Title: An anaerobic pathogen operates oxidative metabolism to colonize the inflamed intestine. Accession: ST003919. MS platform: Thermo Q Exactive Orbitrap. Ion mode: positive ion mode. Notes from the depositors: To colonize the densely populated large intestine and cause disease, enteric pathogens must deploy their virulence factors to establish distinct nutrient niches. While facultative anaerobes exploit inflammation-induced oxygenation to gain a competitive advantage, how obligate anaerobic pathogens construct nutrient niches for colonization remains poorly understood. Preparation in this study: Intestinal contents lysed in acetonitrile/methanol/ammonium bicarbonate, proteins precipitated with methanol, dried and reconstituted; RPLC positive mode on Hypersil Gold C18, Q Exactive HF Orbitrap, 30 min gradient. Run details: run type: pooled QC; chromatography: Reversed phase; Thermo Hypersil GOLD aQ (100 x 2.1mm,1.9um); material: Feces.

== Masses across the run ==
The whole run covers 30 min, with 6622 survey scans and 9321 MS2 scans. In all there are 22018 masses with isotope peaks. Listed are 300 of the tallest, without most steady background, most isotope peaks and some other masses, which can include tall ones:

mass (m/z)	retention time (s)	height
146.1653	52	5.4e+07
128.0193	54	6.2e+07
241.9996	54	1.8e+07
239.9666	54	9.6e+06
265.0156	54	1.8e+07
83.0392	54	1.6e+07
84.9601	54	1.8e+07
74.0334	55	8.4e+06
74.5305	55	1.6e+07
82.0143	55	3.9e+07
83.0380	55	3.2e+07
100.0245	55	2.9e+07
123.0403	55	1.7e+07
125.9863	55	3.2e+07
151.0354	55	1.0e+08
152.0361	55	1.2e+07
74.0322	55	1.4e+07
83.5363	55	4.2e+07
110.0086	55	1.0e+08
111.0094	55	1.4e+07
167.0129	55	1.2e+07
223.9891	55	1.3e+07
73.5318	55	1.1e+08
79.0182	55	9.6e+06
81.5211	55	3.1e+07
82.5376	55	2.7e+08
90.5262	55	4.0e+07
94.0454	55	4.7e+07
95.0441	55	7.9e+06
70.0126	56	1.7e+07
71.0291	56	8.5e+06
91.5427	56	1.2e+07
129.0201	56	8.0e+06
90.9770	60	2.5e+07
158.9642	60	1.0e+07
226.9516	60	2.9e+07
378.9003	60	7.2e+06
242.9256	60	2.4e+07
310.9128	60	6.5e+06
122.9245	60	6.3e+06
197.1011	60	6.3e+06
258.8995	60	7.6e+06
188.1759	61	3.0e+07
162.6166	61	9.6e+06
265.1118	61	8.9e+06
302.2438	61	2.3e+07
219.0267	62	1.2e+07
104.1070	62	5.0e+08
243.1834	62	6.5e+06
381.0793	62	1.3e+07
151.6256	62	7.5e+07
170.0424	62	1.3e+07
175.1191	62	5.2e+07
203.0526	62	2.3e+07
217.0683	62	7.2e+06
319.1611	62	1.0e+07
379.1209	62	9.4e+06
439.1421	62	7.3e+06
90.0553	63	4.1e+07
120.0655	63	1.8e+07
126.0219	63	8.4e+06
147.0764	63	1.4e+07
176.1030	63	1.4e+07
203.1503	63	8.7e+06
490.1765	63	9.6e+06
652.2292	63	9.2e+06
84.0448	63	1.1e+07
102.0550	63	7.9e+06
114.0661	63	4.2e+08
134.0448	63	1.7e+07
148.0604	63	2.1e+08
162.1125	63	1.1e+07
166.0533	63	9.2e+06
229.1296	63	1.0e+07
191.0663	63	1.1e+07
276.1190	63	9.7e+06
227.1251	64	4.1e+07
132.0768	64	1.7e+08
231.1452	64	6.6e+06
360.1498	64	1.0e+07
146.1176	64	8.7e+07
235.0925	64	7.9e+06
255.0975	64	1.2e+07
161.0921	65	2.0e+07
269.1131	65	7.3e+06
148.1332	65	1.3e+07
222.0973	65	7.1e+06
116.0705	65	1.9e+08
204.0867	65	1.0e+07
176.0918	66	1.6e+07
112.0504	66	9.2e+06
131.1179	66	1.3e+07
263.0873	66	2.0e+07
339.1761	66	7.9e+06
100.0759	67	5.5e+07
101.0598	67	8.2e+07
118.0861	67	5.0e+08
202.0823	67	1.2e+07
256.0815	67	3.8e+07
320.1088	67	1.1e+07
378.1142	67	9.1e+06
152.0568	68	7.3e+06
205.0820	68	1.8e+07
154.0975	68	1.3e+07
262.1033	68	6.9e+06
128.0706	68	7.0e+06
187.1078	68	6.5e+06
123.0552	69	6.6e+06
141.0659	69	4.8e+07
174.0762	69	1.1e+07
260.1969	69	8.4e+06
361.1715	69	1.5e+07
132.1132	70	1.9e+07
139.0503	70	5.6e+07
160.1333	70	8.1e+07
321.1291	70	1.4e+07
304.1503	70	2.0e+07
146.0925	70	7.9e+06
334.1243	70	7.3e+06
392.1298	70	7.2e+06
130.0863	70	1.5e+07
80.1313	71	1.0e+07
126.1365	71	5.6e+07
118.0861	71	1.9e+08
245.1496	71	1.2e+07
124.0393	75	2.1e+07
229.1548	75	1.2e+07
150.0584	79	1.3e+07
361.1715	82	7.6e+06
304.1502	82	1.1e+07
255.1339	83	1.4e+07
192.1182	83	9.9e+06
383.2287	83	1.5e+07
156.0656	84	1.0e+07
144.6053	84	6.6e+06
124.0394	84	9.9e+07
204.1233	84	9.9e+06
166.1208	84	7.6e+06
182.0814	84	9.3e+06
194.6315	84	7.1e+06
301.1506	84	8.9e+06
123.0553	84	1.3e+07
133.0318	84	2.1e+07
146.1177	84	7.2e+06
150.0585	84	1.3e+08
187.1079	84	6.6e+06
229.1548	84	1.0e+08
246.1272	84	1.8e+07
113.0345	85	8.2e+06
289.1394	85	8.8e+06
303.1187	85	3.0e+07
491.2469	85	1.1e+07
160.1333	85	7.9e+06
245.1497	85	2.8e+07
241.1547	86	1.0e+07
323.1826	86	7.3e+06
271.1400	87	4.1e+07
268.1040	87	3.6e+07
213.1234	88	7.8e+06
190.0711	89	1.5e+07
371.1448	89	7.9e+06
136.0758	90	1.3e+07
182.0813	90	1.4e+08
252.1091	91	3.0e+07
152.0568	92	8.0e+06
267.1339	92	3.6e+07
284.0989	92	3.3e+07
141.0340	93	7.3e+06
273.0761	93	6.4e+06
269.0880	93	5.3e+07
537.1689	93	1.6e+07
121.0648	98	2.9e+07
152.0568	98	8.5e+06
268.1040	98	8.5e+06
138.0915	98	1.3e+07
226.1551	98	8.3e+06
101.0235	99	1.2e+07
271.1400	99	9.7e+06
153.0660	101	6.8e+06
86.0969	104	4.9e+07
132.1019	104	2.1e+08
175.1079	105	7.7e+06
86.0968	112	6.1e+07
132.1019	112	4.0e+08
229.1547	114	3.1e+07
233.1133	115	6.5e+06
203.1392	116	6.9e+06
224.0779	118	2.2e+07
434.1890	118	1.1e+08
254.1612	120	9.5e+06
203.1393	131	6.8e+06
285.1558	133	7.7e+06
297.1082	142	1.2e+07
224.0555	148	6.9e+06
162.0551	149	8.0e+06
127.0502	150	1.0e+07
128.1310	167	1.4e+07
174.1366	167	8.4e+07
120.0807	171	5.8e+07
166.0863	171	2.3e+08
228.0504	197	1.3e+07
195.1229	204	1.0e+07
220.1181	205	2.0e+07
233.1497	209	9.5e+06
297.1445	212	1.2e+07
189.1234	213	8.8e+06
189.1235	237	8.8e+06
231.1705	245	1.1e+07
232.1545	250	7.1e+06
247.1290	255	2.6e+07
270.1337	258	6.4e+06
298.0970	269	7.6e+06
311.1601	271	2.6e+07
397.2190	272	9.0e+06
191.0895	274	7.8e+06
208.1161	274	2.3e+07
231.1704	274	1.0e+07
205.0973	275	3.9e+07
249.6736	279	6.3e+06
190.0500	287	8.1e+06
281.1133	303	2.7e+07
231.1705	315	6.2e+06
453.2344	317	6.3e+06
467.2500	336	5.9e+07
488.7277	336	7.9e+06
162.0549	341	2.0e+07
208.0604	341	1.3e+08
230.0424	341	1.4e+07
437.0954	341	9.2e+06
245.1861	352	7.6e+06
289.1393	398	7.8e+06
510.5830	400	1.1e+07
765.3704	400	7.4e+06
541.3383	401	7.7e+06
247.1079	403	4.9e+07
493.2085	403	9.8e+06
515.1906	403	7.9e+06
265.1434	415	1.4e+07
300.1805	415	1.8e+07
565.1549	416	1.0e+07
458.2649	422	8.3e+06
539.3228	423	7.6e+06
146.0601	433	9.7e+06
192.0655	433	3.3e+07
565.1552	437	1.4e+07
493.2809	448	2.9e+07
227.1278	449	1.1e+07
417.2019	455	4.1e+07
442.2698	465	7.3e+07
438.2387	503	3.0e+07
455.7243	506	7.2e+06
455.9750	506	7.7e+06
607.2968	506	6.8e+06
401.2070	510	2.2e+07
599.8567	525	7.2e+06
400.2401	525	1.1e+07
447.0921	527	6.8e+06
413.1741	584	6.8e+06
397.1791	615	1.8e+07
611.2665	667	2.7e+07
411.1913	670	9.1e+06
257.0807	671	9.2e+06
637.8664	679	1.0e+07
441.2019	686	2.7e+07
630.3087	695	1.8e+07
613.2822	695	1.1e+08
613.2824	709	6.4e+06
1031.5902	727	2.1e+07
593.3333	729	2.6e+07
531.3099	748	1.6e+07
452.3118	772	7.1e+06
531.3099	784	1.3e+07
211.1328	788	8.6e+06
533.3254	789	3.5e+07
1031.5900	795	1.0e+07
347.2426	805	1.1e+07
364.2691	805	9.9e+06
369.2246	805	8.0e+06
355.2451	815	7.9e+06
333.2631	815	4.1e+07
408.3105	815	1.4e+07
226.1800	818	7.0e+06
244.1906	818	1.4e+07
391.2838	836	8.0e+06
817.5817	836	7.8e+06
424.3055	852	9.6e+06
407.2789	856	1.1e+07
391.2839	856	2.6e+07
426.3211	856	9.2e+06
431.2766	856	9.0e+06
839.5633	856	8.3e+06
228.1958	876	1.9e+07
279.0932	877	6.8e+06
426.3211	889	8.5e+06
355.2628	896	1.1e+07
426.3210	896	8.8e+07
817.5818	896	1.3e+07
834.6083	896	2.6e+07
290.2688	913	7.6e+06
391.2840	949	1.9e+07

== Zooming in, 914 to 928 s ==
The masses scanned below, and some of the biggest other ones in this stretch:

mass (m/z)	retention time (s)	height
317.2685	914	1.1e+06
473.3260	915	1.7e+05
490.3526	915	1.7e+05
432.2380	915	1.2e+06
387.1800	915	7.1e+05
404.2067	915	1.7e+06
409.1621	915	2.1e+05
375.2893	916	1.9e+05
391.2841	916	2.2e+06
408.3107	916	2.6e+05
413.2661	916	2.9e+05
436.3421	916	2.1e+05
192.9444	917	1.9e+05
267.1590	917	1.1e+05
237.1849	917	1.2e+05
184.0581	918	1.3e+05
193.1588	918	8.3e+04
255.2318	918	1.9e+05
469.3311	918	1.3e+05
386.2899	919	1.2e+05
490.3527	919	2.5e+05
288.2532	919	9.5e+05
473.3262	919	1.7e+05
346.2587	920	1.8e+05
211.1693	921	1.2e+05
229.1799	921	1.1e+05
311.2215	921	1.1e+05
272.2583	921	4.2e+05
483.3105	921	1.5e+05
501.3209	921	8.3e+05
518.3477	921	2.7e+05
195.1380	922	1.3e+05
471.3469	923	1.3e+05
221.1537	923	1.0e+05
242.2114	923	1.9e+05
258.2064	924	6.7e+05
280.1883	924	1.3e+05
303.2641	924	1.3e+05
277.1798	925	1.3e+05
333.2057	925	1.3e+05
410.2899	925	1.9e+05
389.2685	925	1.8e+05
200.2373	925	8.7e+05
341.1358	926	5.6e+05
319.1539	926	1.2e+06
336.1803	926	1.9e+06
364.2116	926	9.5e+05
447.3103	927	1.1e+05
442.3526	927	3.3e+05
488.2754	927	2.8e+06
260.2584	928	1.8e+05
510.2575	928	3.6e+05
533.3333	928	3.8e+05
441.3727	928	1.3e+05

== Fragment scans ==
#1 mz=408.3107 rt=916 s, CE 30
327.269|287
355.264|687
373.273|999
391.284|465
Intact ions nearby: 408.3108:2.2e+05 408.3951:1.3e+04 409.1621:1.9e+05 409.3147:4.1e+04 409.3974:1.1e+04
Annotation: [M+NH4]+ of C24H38O4; a weak lead is 12-Ketolithocholic acid, CC(CCC(=O)O)C1CCC2C3CCC4CC(O)CCC4(C)C3CC(=O)C12C or something close to it.
Peak assignments:
  327.269 = C23H35O+
  355.264 = C24H35O2+ (loss of 2 H2O + NH3)
  373.273 = C24H37O3+ (loss of H2O + NH3)
  391.284 = C24H39O4+ (loss of NH3)
Chance of each structure for C24H38O4 [M+NH4]+:
  12-Ketolithocholic acid, CC(CCC(=O)O)C1CCC2C3CCC4CC(O)CCC4(C)C3CC(=O)C12C (13%)
  3a,7k-chenodeoxy-cholic-acid, CC(CCC(=O)O)C1CCC2C3C(=O)CC4CC(O)CCC4(C)C3CCC12C (6%)
  CC(CCC(=O)O)C1CCC2C3CC(=O)C4CC(O)CCC4(C)C3CCC12C (6%)
  7beta-Hydroxy-12-oxo-5beta-cholan-24-oic Acid, CC(CCC(=O)O)C1CCC2C3C(O)CC4CCCCC4(C)C3CC(=O)C12C (4%)
  3beta-Hydroxy-11-oxo-5beta-cholan-24-oic Acid, CC(CCC(=O)O)C1CCC2C3CCC4CC(O)CCC4(C)C3C(=O)CC12C (4%)
  not listed (67%)

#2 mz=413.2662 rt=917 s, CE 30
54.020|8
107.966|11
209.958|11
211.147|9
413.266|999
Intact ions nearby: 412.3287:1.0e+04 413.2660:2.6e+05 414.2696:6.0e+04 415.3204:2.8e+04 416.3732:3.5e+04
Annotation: Comes out with scan 1, and together they fit one molecule, C24H38O4, as [M+NH4]+ there and [M+Na]+ here. So this ion is probably C24H38NaO4+.

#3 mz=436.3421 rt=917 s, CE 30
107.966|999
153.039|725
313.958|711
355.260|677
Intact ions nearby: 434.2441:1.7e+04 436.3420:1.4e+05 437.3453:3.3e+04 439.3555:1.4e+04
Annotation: Ion formula probably C26H46NO4+. A better scan would help confirm this.

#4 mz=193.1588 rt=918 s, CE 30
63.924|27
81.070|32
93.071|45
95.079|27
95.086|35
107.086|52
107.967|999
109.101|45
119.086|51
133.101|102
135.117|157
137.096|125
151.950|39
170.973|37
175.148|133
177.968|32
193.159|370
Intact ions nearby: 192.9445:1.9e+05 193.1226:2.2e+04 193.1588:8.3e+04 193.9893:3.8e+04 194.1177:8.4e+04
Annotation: C13H21O+; most likely C13H20O as [M+H]+. No structure assigned. Some main peaks are unassigned, so the spectrum may be mixed. The spectrum may be mixed.

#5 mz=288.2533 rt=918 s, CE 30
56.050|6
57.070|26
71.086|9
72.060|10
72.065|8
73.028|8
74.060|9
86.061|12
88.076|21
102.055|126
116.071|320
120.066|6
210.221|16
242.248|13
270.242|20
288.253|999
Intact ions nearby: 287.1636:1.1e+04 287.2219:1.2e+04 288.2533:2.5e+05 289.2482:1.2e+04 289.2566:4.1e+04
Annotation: [M+H]+ of C16H33NO3; probably 2-(dodecylamino)-3-hydroxybutanoic acid, CCCCCCCCCCCCNC(C(=O)O)C(C)O or a near isomer.
Peak assignments:
  57.070 = C4H9+
  88.076 = C4H10NO+
  102.055 = C4H8NO2+
  116.071 = C5H10NO2+
  210.221 = C14H28N+ (loss of C2H6O3)
  270.242 = C16H32NO2+ (loss of H2O)
  288.253 = precursor
Chance of each structure for C16H33NO3 [M+H]+:
  2-(dodecylamino)-3-hydroxybutanoic acid, CCCCCCCCCCCCNC(C(=O)O)C(C)O (34%)
  3-[2-hydroxydodecyl(methyl)amino]propanoic acid, CCCCCCCCCCC(O)CN(C)CCC(=O)O (6%)
  not listed (60%)

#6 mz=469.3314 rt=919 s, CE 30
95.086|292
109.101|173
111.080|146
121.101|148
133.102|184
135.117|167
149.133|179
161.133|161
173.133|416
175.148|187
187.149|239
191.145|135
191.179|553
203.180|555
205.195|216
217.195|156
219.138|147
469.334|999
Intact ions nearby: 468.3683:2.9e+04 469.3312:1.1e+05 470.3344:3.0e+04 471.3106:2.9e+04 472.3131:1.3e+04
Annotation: Composition C30H45O4+; not identified further.
Peak assignments:
  95.086 = C7H11+
  109.101 = C8H13+
  111.080 = C7H11O+
  121.101 = C9H13+
  133.102 = C10H13+
  135.117 = C10H15+
  149.133 = C11H17+
  161.133 = C12H17+
  173.133 = C13H17+
  175.148 = C13H19+
  187.149 = C14H19+
  191.179 = C14H23+
  203.180 = C15H23+
  205.195 = C15H25+
  217.195 = C16H25+
  219.138 = C14H19O2+
  469.334 = precursor

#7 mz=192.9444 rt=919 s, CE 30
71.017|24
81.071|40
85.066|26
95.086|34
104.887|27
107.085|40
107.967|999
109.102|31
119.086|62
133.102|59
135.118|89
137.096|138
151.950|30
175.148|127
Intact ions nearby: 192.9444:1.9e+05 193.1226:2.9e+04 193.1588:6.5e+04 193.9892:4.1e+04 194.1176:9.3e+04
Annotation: No formula scored well. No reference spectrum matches.

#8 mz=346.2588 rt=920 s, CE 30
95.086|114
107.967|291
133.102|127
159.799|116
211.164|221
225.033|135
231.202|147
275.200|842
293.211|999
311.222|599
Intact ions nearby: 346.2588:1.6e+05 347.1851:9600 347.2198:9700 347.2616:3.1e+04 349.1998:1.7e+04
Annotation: C18H36NO5+; most likely C18H32O5 as [M+NH4]+. No structure assigned.
Peak assignments:
  95.086 = C7H11+
  133.102 = C10H13+
  275.200 = C18H27O2+
  293.211 = C18H29O3+ (loss of 2 H2O + NH3)
  311.222 = C18H31O4+ (loss of H2O + NH3)

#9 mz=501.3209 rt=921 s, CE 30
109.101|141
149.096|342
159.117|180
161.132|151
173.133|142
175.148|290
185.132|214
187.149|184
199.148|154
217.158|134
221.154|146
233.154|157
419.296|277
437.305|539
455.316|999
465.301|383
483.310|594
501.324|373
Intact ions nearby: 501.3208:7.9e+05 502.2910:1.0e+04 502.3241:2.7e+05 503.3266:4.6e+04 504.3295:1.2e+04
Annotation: Composition C30H45O6+; not identified further.
Peak assignments:
  109.101 = C8H13+
  149.096 = C10H13O+
  159.117 = C12H15+
  161.132 = C12H17+
  173.133 = C13H17+
  175.148 = C13H19+
  185.132 = C14H17+
  187.149 = C14H19+
  199.148 = C15H19+
  217.158 = C15H21O+
  221.154 = C14H21O2+
  233.154 = C15H21O2+
  419.296 = C29H39O2+
  437.305 = C29H41O3+ (loss of CH2O2 + H2O)
  455.316 = C29H43O4+ (loss of CH2O2)
  465.301 = C30H41O4+ (loss of 2 H2O)
  483.310 = C30H43O5+ (loss of H2O)
  501.324 = precursor

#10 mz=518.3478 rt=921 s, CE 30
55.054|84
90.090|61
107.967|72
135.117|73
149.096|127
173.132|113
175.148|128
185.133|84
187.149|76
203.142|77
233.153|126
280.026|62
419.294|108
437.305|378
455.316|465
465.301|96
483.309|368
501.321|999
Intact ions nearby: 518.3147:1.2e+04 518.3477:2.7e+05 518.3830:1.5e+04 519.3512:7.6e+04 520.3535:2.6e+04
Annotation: Appears at about the same time as scan 9, and the two masses fit one molecule, C30H44O6, as [M+H]+ there and [M+NH4]+ here. The ion is then C30H48NO6+.
Peak assignments:
  55.054 = C4H7+
  135.117 = C10H15+
  149.096 = C10H13O+
  173.132 = C13H17+
  175.148 = C13H19+
  185.133 = C14H17+
  187.149 = C14H19+
  233.153 = C15H21O2+
  419.294 = C29H39O2+
  437.305 = C29H41O3+
  455.316 = C29H43O4+ (loss of CH5NO2)
  465.301 = C30H41O4+ (loss of 2 H2O + NH3)
  483.309 = C30H43O5+ (loss of H2O + NH3)
  501.321 = C30H45O6+ (loss of NH3)

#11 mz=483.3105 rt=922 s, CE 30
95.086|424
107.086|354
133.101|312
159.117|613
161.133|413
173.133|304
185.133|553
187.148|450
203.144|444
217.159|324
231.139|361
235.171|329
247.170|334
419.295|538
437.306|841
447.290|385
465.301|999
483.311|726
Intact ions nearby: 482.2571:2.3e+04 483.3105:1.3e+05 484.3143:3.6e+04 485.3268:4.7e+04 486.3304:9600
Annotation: Comes out with scan 9, and the two masses fit one molecule, C30H44O6, as [M+H]+ there and [M+H-H2O]+ here. So this ion is probably C30H43O5+.
Peak assignments:
  95.086 = C7H11+
  107.086 = C8H11+
  133.101 = C10H13+
  159.117 = C12H15+
  161.133 = C12H17+
  173.133 = C13H17+
  185.133 = C14H17+
  187.148 = C14H19+
  203.144 = C14H19O+
  217.159 = C15H21O+
  231.139 = C15H19O2+
  247.170 = C16H23O2+
  419.295 = C29H39O2+ (loss of CH2O2 + H2O)
  437.306 = C29H41O3+ (loss of CH2O2)
  447.290 = C30H39O3+ (loss of 2 H2O)
  465.301 = C30H41O4+ (loss of H2O)
  483.311 = precursor

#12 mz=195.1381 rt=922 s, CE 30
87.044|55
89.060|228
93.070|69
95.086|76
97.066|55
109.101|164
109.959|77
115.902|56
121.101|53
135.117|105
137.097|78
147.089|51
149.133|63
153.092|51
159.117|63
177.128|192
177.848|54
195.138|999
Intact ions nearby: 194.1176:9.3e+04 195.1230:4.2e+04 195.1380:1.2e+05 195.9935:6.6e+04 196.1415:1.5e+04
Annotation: C12H19O2+; most likely C12H18O2 as [M+H]+. No structure assigned.
Peak assignments:
  87.044 = C4H7O2+
  93.070 = C7H9+
  95.086 = C7H11+
  109.101 = C8H13+ (loss of C4H6O2)
  121.101 = C9H13+ (loss of C3H6O2)
  135.117 = C10H15+ (loss of C2H4O2)
  137.097 = C9H13O+ (loss of C3H6O)
  149.133 = C11H17+ (loss of CH2O2)
  153.092 = C9H13O2+ (loss of C3H6)
  159.117 = C12H15+ (loss of 2 H2O)
  177.128 = C12H17O+ (loss of H2O)
  195.138 = precursor

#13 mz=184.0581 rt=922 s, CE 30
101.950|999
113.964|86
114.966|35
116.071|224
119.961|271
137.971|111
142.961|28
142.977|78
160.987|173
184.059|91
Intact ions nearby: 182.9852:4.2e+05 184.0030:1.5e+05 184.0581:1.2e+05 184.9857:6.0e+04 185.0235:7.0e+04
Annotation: Reads as inorganic or metal-containing ion. The spectrum may be mixed.

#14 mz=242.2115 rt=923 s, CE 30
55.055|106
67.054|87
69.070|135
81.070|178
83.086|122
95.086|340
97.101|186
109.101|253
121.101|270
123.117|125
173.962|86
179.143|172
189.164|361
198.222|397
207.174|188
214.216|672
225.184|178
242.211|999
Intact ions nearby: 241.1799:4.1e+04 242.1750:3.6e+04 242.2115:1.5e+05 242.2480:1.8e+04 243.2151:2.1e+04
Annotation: Composition C14H28NO2+; not identified further.
Peak assignments:
  55.055 = C4H7+
  67.054 = C5H7+
  69.070 = C5H9+
  81.070 = C6H9+
  83.086 = C6H11+
  95.086 = C7H11+
  97.101 = C7H13+
  109.101 = C8H13+
  121.101 = C9H13+
  123.117 = C9H15+
  179.143 = C12H19O+
  189.164 = C14H21+ (loss of 2 H2O + NH3)
  198.222 = C13H28N+ (loss of CO2)
  207.174 = C14H23O+ (loss of H2O + NH3)
  214.216 = C13H28NO+ (loss of CO)
  225.184 = C14H25O2+ (loss of NH3)
  242.211 = precursor

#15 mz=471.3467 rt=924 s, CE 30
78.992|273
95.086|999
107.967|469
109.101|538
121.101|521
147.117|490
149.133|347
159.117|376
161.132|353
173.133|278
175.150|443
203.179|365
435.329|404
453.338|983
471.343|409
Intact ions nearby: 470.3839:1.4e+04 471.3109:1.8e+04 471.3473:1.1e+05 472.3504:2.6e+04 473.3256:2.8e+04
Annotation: Composition C30H47O4+; not identified further.
Peak assignments:
  95.086 = C7H11+
  109.101 = C8H13+
  121.101 = C9H13+
  147.117 = C11H15+
  149.133 = C11H17+
  159.117 = C12H15+
  161.132 = C12H17+
  173.133 = C13H17+
  203.179 = C15H23+
  471.343 = precursor
Chance of each structure for C30H46O4 [M+H]+:
  Kadsuracoccinic acid C, C=C(C)C1CCC2C(=CCC3(C)C(C(C)CCC=C(C)C(=O)O)CCC23C)C1(C)CCC(=O)O (14%)
  7-Oxo-ganoderic acid Z, CC(=CCCC(C)C1CCC2(C)C3=C(CCC12C)C1(C)CCC(O)C(C)(C)C1CC3=O)C(=O)O (6%)
  C=C(CO)C1CCC2C3(C)CCC(C(C)CCC=C(C)C=O)C3(C)CCC23CC13CCC(=O)O (4%)
  not listed (76%)

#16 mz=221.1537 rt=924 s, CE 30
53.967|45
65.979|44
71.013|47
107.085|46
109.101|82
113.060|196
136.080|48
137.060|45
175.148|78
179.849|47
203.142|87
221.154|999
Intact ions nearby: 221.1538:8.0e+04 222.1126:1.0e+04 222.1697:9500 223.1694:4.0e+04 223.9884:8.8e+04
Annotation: Composition C14H21O2+; not identified further.
Peak assignments:
  71.013 = C3H3O2+
  107.085 = C8H11+
  109.101 = C8H13+
  113.060 = C6H9O2+
  137.060 = C8H9O2+ (loss of C6H12)
  175.148 = C13H19+ (loss of CH2O2)
  221.154 = precursor
Chance of each structure for C14H20O2 [M+H]+:
  Benquoine, CC1CCCC=CCCC=CC=CC(=O)O1 (14%)
  CC1(C)C2CCCC2C23CCCC12C(=O)O3 (4%)
  not listed (82%)

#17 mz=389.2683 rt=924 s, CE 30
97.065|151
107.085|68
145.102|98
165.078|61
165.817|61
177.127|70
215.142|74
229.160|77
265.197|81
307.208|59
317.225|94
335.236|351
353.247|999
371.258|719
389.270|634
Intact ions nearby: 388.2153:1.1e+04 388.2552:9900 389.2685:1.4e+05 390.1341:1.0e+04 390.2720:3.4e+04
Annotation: Composition C24H37O4+; not identified further.
Peak assignments:
  97.065 = C6H9O+
  107.085 = C8H11+
  145.102 = C11H13+
  177.127 = C12H17O+
  229.160 = C16H21O+
  335.236 = C24H31O+ (loss of 3 H2O)
  353.247 = C24H33O2+ (loss of 2 H2O)
  371.258 = C24H35O3+ (loss of H2O)
  389.270 = precursor
Chance of each structure for C24H38O5 [M+H-H2O]+:
  7-Ketodeoxycholic acid, CC(CCC(=O)O)C1CCC2C3C(=O)CC4CC(O)CCC4(C)C3CC(O)C12C (25%)
  not listed (75%)

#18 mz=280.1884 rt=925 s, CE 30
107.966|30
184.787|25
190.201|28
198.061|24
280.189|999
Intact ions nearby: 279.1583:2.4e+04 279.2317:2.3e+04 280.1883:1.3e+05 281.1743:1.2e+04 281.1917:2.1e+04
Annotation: Composition C14H27NNaO3+; not identified further. This ion alone may not settle the call.

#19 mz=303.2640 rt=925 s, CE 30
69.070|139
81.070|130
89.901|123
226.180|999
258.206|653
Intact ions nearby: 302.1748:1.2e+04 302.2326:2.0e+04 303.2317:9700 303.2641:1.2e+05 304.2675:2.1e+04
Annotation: Ion formula probably C16H35N2O3+.
Peak assignments:
  69.070 = C5H9+
  81.070 = C6H9+
  226.180 = C13H24NO2+
  258.206 = C14H28NO3+ (loss of C2H7N)
Chance of each structure for C16H31NO3 [M+NH4]+:
  Gly-C14:0, CCCCCCCCCCCCCC(=O)NCC(=O)O (11%)
  not listed (89%)

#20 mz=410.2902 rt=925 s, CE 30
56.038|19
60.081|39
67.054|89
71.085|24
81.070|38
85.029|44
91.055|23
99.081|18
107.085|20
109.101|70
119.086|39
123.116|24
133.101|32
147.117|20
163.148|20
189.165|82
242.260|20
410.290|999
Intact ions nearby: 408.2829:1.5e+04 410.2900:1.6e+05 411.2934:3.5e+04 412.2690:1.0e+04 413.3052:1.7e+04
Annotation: Fragments are those of a acylcarnitine. Mass fits CAR 16:3;O, C23H39NO5, as [M+H]+.
Peak assignments:
  60.081 = C3H10N+
  67.054 = C5H7+
  71.085 = C5H11+
  81.070 = C6H9+
  85.029 = C4H5O2+
  91.055 = C7H7+
  99.081 = C6H11O+
  107.085 = C8H11+
  109.101 = C8H13+
  119.086 = C9H11+
  123.116 = C9H15+
  133.101 = C10H13+
  147.117 = C11H15+
  163.148 = C12H19+
  189.165 = C14H21+
  410.290 = precursor

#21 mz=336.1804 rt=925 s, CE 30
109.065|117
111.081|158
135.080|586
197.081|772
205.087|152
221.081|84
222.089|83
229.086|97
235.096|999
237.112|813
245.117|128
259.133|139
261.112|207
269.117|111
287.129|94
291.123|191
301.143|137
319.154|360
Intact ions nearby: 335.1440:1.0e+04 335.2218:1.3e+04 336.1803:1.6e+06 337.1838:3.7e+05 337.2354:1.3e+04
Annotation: C18H26NO5+; most likely C18H22O5 as [M+NH4]+. No structure assigned.
Peak assignments:
  109.065 = C7H9O+
  111.081 = C7H11O+
  135.080 = C9H11O+
  197.081 = C10H13O4+
  205.087 = C12H13O3+
  221.081 = C12H13O4+
  235.096 = C13H15O4+
  237.112 = C13H17O4+ (loss of C5H9NO)
  245.117 = C15H17O3+ (loss of C3H9NO2)
  259.133 = C16H19O3+ (loss of C2H7NO2)
  261.112 = C15H17O4+ (loss of C3H9NO)
  269.117 = C17H17O3+
  287.129 = C17H19O4+
  291.123 = C16H19O5+ (loss of C2H7N)
  319.154 = C18H23O5+ (loss of NH3)
Chance of each structure for C18H22O5 [M+NH4]+:
  COc1c(O)c(C)c2c(c1OC)OC(C)(CC=CC(C)=O)C=C2 (in silico) (11%)
  not listed (89%)

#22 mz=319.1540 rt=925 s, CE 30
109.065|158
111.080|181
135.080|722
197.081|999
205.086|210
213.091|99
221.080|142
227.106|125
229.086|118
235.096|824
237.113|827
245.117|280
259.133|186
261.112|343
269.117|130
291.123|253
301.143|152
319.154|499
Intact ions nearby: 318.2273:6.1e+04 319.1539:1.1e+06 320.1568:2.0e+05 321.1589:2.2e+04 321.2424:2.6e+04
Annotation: Comes out with scan 21, and together they fit one molecule, C18H22O5, as [M+NH4]+ there and [M+H]+ here. That would make the ion C18H23O5+.
Peak assignments:
  109.065 = C7H9O+
  111.080 = C7H11O+
  135.080 = C9H11O+
  197.081 = C10H13O4+
  205.086 = C12H13O3+
  213.091 = C14H13O2+
  221.080 = C12H13O4+ (loss of C6H10O)
  227.106 = C15H15O2+ (loss of C3H8O3)
  229.086 = C14H13O3+ (loss of C4H10O2)
  235.096 = C13H15O4+ (loss of C5H8O)
  237.113 = C13H17O4+ (loss of C5H6O)
  245.117 = C15H17O3+ (loss of C3H6O2)
  259.133 = C16H19O3+ (loss of C2H4O2)
  261.112 = C15H17O4+ (loss of C3H6O)
  269.117 = C17H17O3+
  291.123 = C16H19O5+ (loss of C2H4)
  301.143 = C18H21O4+ (loss of H2O)
  319.154 = precursor

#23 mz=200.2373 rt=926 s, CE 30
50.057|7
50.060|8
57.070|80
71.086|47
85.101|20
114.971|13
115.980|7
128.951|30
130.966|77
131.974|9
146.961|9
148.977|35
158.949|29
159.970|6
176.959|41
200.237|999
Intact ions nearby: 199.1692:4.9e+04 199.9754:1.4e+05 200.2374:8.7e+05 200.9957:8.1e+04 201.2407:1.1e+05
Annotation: Composition C13H30N+; not identified further.

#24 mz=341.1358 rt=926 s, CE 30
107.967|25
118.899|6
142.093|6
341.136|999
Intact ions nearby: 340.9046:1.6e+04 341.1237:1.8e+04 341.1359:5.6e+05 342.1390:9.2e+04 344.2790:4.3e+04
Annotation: Comes out with scan 21, and together they fit one molecule, C18H22O5, as [M+NH4]+ there and [M+Na]+ here. The ion is then C18H22NaO5+.

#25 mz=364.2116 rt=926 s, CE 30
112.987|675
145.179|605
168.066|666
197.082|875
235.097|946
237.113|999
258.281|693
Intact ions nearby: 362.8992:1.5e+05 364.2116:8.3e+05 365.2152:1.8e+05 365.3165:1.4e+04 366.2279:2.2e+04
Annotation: Ion formula probably C20H30NO5+.
Peak assignments:
  112.987 = C4HO4+
  168.066 = C8H10NO3+
  197.082 = C10H13O4+
  235.097 = C13H15O4+
  237.113 = C13H17O4+

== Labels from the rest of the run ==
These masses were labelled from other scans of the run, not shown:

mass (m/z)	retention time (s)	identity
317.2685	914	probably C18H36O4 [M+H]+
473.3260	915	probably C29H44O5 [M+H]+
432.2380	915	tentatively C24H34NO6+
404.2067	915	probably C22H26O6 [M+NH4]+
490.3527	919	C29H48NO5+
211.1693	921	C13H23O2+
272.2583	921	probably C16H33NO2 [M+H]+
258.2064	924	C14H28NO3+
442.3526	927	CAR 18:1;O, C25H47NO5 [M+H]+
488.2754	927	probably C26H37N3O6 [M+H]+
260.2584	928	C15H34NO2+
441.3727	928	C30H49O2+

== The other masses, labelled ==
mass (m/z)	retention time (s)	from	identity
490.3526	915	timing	probably [M+NH4]+ of the molecule that gives 473.3260 (C29H44O5)
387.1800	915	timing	probably [M+H]+ of the molecule that gives 404.2067 (C22H26O6)
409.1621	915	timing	probably [M+Na]+ of the molecule that gives 404.2067 (C22H26O6)
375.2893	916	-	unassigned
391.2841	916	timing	probably [M+H]+ of the molecule that gives 408.3107 (tentatively 12-Ketolithocholic acid or an isomer)
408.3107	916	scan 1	tentatively 12-Ketolithocholic acid or an isomer, C24H38O4 [M+NH4]+
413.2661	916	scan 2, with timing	probably [M+Na]+ of the molecule that gives 408.3107 (tentatively 12-Ketolithocholic acid or an isomer)
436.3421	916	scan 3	tentatively C26H46NO4+
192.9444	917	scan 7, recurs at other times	unassigned (perhaps background, or a peak's tail)
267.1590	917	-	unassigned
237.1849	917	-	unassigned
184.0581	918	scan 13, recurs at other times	probably an inorganic or metal-containing ion (perhaps background, or a peak's tail)
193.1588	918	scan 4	probably C13H20O [M+H]+ (the spectrum may be mixed)
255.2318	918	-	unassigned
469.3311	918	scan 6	C30H45O4+
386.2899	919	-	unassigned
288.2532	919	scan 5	likely 2-(dodecylamino)-3-hydroxybutanoic acid or an isomer, C16H33NO3 [M+H]+
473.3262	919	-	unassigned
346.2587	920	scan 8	probably C18H32O5 [M+NH4]+
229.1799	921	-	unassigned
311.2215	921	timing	probably [M+H-H2O]+ of the molecule that gives 346.2587 (C18H32O5)
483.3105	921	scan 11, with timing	probably [M+H-H2O]+ of the molecule that gives 501.3209 (C30H44O6)
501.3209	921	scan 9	C30H45O6+, which with 518.3477 and 483.3105 fits [M+H]+ of C30H44O6
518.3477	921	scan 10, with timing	probably [M+NH4]+ of the molecule that gives 501.3209 (C30H44O6)
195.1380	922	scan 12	probably C12H18O2 [M+H]+
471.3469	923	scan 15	C30H47O4+
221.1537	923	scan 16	C14H21O2+
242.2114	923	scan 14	C14H28NO2+
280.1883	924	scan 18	probably C14H27NNaO3+
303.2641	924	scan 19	tentatively C16H35N2O3+
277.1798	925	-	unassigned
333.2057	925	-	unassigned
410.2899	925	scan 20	CAR 16:3;O, C23H39NO5 [M+H]+
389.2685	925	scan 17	C24H37O4+
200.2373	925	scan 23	probably C13H30N+
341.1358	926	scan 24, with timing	probably [M+Na]+ of the molecule that gives 336.1803 (C18H22O5)
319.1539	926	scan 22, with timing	probably [M+H]+ of the molecule that gives 336.1803 (C18H22O5)
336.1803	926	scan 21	probably C18H22O5 [M+NH4]+
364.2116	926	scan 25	tentatively C20H30NO5+
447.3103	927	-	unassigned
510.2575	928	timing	probably [M+Na]+ of the molecule that gives 488.2754 (C26H37N3O6)
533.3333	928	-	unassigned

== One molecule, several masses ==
- At 915 s, 2 masses probably come from one molecule, C29H44O5: 473.3260 [M+H]+ and 490.3526 [M+NH4]+.
- At 915 s, 3 masses probably come from one molecule, C22H26O6: 404.2067 [M+NH4]+, 387.1800 [M+H]+ and 409.1621 [M+Na]+.
- At 916 s, 3 masses probably come from one molecule, tentatively 12-Ketolithocholic acid or an isomer (C24H38O4): 408.3107 [M+NH4]+, 391.2841 [M+H]+ and 413.2661 [M+Na]+.
- At 920 s, 2 masses probably come from one molecule, C18H32O5: 346.2587 [M+NH4]+ and 311.2215 [M+H-H2O]+.
- At 921 s, 3 masses probably come from one molecule, C30H44O6: 501.3209 [M+H]+, 518.3477 [M+NH4]+ and 483.3105 [M+H-H2O]+.
- At 926 s, 3 masses probably come from one molecule, C18H22O5: 336.1803 [M+NH4]+, 319.1539 [M+H]+ and 341.1358 [M+Na]+.
- At 927 s, 2 masses probably come from one molecule, C26H37N3O6: 488.2754 [M+H]+ and 510.2575 [M+Na]+.